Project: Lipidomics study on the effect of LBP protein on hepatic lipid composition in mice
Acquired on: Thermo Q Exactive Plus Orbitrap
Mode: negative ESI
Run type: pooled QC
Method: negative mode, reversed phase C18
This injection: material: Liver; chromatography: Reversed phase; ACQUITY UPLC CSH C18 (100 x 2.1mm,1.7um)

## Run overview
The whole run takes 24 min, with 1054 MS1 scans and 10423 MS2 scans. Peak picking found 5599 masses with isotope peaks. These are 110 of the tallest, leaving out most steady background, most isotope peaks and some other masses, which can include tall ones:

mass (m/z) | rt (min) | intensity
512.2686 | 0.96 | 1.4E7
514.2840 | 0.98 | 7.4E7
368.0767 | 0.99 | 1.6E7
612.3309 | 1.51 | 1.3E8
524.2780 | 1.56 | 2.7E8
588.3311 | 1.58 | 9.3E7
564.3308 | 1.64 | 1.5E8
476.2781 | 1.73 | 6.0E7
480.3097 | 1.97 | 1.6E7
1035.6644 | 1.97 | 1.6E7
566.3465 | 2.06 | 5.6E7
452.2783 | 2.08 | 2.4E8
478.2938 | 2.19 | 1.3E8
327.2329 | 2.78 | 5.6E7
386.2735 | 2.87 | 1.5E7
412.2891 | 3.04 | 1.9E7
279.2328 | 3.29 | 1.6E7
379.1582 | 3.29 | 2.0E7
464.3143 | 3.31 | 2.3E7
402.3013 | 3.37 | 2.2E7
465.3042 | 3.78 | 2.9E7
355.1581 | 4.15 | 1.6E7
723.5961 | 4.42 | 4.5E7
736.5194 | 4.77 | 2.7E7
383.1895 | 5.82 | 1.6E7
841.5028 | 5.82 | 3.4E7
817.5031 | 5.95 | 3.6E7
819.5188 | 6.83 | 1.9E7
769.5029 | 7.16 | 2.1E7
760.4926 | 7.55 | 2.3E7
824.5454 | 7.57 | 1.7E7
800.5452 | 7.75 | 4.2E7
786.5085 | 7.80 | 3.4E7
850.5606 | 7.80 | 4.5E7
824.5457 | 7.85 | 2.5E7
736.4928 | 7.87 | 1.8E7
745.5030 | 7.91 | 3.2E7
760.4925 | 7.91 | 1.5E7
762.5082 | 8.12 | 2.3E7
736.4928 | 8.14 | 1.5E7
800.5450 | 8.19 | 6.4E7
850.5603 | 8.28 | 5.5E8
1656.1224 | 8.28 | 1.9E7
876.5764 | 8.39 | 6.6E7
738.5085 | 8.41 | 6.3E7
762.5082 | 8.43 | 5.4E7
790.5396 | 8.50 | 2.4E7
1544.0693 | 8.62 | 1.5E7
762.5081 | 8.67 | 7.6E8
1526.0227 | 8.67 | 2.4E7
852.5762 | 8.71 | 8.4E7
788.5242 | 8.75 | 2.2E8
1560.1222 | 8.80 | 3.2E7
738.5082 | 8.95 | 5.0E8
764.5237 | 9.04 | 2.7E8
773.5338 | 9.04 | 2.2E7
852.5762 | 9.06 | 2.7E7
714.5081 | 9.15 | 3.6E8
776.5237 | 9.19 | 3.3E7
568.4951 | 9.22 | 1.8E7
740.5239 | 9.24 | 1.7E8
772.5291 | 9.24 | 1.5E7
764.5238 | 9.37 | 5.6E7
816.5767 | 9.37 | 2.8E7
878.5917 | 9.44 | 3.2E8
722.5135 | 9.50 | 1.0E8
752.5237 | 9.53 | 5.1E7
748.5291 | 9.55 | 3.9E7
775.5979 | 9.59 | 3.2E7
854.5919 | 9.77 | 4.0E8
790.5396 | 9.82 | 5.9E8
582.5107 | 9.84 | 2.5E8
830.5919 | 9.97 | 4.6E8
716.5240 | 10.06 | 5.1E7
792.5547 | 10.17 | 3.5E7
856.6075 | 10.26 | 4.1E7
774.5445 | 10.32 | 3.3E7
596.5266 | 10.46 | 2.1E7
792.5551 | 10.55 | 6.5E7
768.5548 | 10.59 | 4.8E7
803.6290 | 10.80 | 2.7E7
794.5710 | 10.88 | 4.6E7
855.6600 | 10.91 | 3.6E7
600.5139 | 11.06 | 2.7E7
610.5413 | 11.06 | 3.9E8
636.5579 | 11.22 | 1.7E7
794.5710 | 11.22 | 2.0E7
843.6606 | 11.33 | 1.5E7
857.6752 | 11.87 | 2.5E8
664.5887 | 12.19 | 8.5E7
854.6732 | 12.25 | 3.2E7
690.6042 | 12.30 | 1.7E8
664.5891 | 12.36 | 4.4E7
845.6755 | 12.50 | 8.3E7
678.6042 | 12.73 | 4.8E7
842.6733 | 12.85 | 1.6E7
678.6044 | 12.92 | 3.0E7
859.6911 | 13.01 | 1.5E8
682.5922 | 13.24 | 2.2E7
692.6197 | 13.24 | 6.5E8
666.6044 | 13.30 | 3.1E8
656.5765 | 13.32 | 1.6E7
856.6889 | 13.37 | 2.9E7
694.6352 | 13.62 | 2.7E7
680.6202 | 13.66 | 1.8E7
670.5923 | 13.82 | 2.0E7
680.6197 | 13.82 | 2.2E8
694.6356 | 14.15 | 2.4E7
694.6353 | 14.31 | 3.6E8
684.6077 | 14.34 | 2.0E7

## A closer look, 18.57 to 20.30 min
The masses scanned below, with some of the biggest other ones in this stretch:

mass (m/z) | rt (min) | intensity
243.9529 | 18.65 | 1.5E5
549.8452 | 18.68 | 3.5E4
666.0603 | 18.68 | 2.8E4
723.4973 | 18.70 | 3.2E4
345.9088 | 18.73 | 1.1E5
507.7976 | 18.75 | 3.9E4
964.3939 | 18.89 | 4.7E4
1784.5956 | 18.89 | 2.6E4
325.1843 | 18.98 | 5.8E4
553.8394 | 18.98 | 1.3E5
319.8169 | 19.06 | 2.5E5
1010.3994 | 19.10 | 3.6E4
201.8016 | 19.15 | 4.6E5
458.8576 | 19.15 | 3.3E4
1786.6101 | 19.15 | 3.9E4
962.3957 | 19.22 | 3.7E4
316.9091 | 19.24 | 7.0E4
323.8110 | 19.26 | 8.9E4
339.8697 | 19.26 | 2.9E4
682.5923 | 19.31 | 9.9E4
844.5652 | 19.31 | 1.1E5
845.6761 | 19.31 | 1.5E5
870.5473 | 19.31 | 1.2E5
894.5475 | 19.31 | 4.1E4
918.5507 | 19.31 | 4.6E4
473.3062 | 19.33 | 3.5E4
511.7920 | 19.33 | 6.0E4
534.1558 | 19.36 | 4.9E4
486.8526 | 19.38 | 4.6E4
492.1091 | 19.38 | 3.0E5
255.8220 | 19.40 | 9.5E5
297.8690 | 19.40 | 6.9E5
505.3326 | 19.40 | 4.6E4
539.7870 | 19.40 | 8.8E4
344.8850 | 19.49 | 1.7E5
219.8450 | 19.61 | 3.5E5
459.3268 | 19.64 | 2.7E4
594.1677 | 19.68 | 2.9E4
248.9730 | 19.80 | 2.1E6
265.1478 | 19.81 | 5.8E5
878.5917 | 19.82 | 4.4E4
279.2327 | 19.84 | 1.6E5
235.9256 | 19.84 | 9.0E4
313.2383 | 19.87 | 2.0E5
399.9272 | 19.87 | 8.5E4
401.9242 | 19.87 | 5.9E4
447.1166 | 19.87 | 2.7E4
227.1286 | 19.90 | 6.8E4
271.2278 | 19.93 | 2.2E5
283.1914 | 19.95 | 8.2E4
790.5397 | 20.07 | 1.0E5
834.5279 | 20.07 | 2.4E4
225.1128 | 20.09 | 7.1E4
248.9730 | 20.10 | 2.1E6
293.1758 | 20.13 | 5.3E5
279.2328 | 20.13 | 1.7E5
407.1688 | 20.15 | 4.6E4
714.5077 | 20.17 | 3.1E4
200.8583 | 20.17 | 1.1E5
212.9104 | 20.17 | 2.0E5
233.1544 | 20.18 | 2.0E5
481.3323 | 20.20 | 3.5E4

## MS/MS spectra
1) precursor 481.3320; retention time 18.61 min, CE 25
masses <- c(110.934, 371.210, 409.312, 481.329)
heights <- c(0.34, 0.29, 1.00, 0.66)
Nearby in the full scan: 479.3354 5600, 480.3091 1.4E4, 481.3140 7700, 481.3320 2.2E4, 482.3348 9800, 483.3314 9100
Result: Ion formula probably C31H45O4-. Estimated probability 0.59.
Peak assignments: 409.312 = C28H41O2- (loss of C3H4O2) | 481.329 = C31H45O4- (precursor)
Structure candidates for C31H46O4 [M-H]-, most likely first: Poricoic acid C, C=C(CCC(C(=O)O)C1CCC2(C)C3=CCC(C(=C)C)C(C)(CCC(=O)O)C3=CCC12C)C(C)C: 0.27 | none of these: 0.73

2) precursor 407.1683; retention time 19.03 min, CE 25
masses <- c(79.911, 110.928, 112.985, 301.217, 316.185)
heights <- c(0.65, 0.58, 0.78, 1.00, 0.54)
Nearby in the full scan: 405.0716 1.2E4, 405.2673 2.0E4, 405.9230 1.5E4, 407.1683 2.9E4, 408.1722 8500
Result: Ion formula probably C19H26F3O6-. Another ion of the same compound would help confirm this. Much of the strong signal is not assigned to this ion.

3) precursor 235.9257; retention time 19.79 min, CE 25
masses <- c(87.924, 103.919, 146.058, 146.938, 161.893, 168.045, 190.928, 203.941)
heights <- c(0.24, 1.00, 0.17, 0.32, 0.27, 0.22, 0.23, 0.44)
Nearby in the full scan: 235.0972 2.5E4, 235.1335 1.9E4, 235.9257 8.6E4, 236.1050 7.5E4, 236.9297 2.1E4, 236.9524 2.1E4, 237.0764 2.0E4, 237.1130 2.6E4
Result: Reads as inorganic or metal-containing ion. Estimated probability 0.80. The spectrum may be mixed.

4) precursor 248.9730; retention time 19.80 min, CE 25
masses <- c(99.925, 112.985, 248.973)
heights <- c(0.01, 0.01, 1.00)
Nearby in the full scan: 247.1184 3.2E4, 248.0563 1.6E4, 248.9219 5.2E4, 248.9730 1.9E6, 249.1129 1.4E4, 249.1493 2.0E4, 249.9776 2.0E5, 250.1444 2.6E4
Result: Reads as inorganic or metal-containing ion. This scan alone may not settle the call. Estimated probability 0.78.

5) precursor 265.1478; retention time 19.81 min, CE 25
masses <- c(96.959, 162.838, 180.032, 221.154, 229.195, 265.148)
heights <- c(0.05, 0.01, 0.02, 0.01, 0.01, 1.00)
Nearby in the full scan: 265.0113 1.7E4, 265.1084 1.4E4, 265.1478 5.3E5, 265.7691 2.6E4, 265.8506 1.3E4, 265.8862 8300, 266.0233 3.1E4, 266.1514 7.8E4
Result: Ion formula probably C12H25O4S-. Estimated probability 0.51.
Peak assignments: 96.959 = HO4S- | 265.148 = C12H25O4S- (precursor)

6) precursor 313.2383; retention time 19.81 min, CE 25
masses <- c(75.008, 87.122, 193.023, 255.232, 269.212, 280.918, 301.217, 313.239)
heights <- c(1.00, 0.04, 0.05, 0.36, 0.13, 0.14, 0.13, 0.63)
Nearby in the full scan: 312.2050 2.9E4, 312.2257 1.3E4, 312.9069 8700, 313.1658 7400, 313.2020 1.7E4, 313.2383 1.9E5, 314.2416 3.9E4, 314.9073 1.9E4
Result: Likely formula C18H34O4 ([M-H]-, ion C18H33O4-).

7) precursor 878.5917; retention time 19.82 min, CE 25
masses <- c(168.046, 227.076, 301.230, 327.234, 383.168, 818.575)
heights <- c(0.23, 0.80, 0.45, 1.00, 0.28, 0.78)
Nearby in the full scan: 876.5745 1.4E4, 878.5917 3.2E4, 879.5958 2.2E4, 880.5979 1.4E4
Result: Likely the lipid PC 40:6 (C48H84NO8P, [M+HCOO]-). Estimated probability 0.76.
Peak assignments: 168.046 = C11H6NO- | 327.234 = C22H31O2- | 383.168 = C29H21N-•

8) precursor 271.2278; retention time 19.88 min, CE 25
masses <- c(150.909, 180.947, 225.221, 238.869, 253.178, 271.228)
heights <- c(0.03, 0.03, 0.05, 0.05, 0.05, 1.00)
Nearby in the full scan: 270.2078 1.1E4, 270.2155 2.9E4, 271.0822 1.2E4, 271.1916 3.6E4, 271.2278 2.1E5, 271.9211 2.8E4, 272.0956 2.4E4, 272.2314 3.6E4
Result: Ion formula C16H31O3-; adduct and structure open.

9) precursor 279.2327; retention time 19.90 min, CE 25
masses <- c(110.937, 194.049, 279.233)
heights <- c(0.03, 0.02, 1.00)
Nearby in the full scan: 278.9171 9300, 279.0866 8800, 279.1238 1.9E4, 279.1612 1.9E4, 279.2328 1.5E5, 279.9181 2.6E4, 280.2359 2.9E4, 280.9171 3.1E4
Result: Ion formula C18H31O2-; adduct and structure open. Possibly formed in the source.

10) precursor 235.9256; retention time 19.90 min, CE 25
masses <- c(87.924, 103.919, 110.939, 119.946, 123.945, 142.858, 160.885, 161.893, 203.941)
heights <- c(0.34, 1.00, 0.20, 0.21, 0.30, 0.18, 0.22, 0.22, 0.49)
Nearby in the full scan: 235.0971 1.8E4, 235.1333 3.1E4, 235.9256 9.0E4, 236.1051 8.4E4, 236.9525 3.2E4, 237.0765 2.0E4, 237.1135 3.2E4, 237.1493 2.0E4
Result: Reads as inorganic or metal-containing ion. Estimated probability 0.80. The spectrum may be mixed.

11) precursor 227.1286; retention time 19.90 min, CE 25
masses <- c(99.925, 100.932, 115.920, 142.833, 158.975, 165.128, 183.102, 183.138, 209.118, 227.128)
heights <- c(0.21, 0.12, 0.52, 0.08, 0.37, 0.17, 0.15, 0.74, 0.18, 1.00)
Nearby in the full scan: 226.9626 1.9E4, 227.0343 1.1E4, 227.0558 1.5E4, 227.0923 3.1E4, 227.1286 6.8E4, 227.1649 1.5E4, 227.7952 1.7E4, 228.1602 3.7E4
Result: Tentatively the lipid FA 12:2;O2 (C12H20O4, [M-H]-). The spectrum may be mixed.

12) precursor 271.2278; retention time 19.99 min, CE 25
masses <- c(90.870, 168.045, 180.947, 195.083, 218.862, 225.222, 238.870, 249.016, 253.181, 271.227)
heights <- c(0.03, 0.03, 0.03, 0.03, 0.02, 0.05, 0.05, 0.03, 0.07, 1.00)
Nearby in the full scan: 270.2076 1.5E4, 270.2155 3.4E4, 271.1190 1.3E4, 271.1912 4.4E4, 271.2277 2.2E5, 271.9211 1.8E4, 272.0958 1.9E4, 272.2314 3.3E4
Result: Ion formula probably C16H31O3-.

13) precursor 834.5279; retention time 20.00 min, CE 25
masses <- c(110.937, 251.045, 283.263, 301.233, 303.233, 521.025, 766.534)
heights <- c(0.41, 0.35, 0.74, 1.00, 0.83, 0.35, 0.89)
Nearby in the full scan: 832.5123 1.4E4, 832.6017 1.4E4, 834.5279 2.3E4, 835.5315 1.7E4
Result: Ion formula probably C46H77NO10P-. This scan alone may not settle the call.

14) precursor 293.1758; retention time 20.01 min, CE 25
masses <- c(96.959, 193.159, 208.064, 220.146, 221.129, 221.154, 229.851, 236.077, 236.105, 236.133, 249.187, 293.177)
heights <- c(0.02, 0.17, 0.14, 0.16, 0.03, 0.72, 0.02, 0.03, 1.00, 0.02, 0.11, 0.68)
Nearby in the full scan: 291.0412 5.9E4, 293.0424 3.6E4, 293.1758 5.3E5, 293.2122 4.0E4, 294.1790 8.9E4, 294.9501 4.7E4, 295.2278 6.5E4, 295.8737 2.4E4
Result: Mass differences fit CO2 to 249.187. Tentative formulas, best first: C17H25O4-, score 0.93. If C17H25O4-: assigned product ions: 249.187 C16H25O2-, 221.154 C14H21O2-. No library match.

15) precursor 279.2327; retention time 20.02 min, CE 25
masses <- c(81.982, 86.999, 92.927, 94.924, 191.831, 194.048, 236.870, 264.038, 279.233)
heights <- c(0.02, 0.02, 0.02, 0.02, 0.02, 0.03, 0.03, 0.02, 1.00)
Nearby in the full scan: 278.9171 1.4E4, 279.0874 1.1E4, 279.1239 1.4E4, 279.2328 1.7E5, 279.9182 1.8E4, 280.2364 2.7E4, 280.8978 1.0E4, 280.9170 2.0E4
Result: Ion formula probably C18H31O2-. This scan alone may not settle the call.

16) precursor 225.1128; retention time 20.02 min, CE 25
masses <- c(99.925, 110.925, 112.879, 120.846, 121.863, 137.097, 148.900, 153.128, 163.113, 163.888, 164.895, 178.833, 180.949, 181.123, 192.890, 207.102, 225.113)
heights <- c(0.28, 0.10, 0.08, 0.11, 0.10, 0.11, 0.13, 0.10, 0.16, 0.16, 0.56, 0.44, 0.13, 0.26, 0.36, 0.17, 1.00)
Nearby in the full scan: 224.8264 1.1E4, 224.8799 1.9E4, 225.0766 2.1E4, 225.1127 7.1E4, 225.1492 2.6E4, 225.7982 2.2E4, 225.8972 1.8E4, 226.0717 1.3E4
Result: Mass differences fit H2O to 207.102, CO2 to 181.123. No confident formula. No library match. The spectrum may be mixed.

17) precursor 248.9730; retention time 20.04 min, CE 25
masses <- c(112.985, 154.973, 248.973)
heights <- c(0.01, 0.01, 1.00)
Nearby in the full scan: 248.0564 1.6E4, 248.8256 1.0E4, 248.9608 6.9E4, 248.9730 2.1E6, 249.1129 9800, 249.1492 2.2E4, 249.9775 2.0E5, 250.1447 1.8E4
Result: Reads as inorganic or metal-containing ion. This scan alone may not settle the call. Estimated probability 0.78.

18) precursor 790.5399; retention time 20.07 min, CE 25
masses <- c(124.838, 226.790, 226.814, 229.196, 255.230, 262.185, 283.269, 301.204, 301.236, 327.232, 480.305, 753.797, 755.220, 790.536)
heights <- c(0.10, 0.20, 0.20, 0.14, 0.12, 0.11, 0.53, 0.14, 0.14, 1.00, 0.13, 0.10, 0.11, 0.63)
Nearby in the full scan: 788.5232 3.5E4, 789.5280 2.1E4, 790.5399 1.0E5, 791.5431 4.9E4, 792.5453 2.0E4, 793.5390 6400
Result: Ion formula C45H77NO8P-; adduct and structure open. This scan alone may not settle the call.

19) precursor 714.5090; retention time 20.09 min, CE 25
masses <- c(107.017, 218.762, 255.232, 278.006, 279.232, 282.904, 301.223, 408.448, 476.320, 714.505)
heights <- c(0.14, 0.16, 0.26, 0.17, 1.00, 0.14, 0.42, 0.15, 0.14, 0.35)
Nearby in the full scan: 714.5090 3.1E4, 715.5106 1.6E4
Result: Likely formula C39H74NO8P ([M-H]-, ion C39H73NO8P-). Estimated probability 0.90. Likely class: Glycerophospholipids. This scan alone may not settle the call.
Peak assignments: 255.232 = C16H31O2- | 278.006 = C8H9NO8P- | 279.232 = C18H31O2- | 714.505 = C39H73NO8P- (precursor)

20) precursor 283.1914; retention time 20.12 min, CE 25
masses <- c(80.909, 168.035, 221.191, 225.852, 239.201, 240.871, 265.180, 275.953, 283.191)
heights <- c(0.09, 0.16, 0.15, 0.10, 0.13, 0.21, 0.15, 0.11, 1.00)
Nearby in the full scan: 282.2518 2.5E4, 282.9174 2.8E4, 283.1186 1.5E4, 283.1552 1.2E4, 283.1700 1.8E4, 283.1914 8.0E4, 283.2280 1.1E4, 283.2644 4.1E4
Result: Ion formula probably C16H27O4-. The spectrum may be mixed.

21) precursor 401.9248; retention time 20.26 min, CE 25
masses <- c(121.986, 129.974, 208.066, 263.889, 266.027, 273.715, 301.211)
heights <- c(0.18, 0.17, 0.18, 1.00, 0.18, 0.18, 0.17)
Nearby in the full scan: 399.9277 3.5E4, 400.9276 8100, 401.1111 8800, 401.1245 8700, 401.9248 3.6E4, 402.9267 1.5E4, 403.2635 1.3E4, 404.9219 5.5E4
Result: Reads as inorganic or metal-containing ion. Estimated probability 0.65.

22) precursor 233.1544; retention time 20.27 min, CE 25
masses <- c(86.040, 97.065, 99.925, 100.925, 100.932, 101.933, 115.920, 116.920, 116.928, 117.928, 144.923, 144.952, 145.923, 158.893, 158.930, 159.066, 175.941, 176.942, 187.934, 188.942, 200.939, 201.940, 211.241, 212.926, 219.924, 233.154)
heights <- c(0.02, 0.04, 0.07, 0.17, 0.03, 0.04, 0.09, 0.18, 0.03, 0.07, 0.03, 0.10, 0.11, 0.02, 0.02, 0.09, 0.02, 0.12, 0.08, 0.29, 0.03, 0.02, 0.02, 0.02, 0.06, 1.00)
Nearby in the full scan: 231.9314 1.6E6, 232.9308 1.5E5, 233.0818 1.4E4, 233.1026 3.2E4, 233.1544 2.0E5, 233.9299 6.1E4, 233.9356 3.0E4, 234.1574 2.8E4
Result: Reads as inorganic or metal-containing ion. Estimated probability 0.80. The spectrum may be mixed.

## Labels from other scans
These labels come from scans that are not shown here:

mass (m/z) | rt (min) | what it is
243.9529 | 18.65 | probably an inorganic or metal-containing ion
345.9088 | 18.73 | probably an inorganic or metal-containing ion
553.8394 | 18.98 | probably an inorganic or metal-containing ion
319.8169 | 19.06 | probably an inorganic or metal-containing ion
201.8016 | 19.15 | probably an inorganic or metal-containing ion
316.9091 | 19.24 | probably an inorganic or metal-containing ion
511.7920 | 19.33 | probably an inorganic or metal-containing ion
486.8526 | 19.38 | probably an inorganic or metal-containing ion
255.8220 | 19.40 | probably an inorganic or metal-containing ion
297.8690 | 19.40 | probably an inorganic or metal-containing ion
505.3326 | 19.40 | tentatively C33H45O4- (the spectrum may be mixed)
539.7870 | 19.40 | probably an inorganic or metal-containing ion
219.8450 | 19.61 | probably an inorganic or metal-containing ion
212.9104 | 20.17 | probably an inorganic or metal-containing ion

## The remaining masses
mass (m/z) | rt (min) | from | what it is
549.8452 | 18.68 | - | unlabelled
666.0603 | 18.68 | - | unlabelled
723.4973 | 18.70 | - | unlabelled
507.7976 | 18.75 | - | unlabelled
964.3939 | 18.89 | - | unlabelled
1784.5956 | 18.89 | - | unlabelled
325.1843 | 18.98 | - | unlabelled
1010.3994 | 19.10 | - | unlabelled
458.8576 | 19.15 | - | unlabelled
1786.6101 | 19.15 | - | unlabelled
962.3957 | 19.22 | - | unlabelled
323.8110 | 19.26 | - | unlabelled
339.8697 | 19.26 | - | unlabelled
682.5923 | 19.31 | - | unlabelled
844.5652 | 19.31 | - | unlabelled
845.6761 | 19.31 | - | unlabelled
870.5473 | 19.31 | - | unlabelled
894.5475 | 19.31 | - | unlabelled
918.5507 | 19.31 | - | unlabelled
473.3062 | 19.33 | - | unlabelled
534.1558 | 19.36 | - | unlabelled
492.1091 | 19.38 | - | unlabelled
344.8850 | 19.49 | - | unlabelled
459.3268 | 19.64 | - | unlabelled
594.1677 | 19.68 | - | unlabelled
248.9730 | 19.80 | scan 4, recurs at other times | probably an inorganic or metal-containing ion (perhaps background, or a peak's tail)
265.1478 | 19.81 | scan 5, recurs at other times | tentatively C12H25O4S- (perhaps background, or a peak's tail)
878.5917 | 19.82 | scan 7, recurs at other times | likely PC 40:6, C48H84NO8P [M+HCOO]- (perhaps background, or a peak's tail)
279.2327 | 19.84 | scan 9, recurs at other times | probably C18H31O2- (perhaps background, or a peak's tail)
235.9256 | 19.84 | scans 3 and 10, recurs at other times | probably an inorganic or metal-containing ion (perhaps background, or a peak's tail)
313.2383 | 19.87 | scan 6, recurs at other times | probably C18H34O4 [M-H]- (perhaps background, or a peak's tail)
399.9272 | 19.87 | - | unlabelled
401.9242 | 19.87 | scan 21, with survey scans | probably an isotope peak of 399.9272
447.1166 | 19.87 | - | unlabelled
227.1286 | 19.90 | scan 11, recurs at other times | tentatively FA 12:2;O2, C12H20O4 [M-H]- (the spectrum may be mixed) (perhaps background, or a peak's tail)
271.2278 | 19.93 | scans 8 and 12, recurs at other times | probably C16H31O3- (perhaps background, or a peak's tail)
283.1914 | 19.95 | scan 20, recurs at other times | tentatively C16H27O4- (the spectrum may be mixed) (perhaps background, or a peak's tail)
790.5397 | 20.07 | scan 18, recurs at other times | probably C45H77NO8P- (perhaps background, or a peak's tail)
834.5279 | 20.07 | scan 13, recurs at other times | tentatively C46H77NO10P- (perhaps background, or a peak's tail)
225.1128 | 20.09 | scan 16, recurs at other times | unlabelled (perhaps background, or a peak's tail)
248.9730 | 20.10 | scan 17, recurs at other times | probably an inorganic or metal-containing ion (perhaps background, or a peak's tail)
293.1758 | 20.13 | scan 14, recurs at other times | unlabelled (perhaps background, or a peak's tail)
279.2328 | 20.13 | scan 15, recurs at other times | tentatively C18H31O2- (perhaps background, or a peak's tail)
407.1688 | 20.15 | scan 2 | tentatively C19H26F3O6- (the spectrum may be mixed)
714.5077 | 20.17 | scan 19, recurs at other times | probably C39H74NO8P [M-H]- (perhaps background, or a peak's tail)
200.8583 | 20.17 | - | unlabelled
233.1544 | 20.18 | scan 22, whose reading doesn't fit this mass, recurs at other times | unlabelled (perhaps background, or a peak's tail)
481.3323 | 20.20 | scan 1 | tentatively C31H45O4-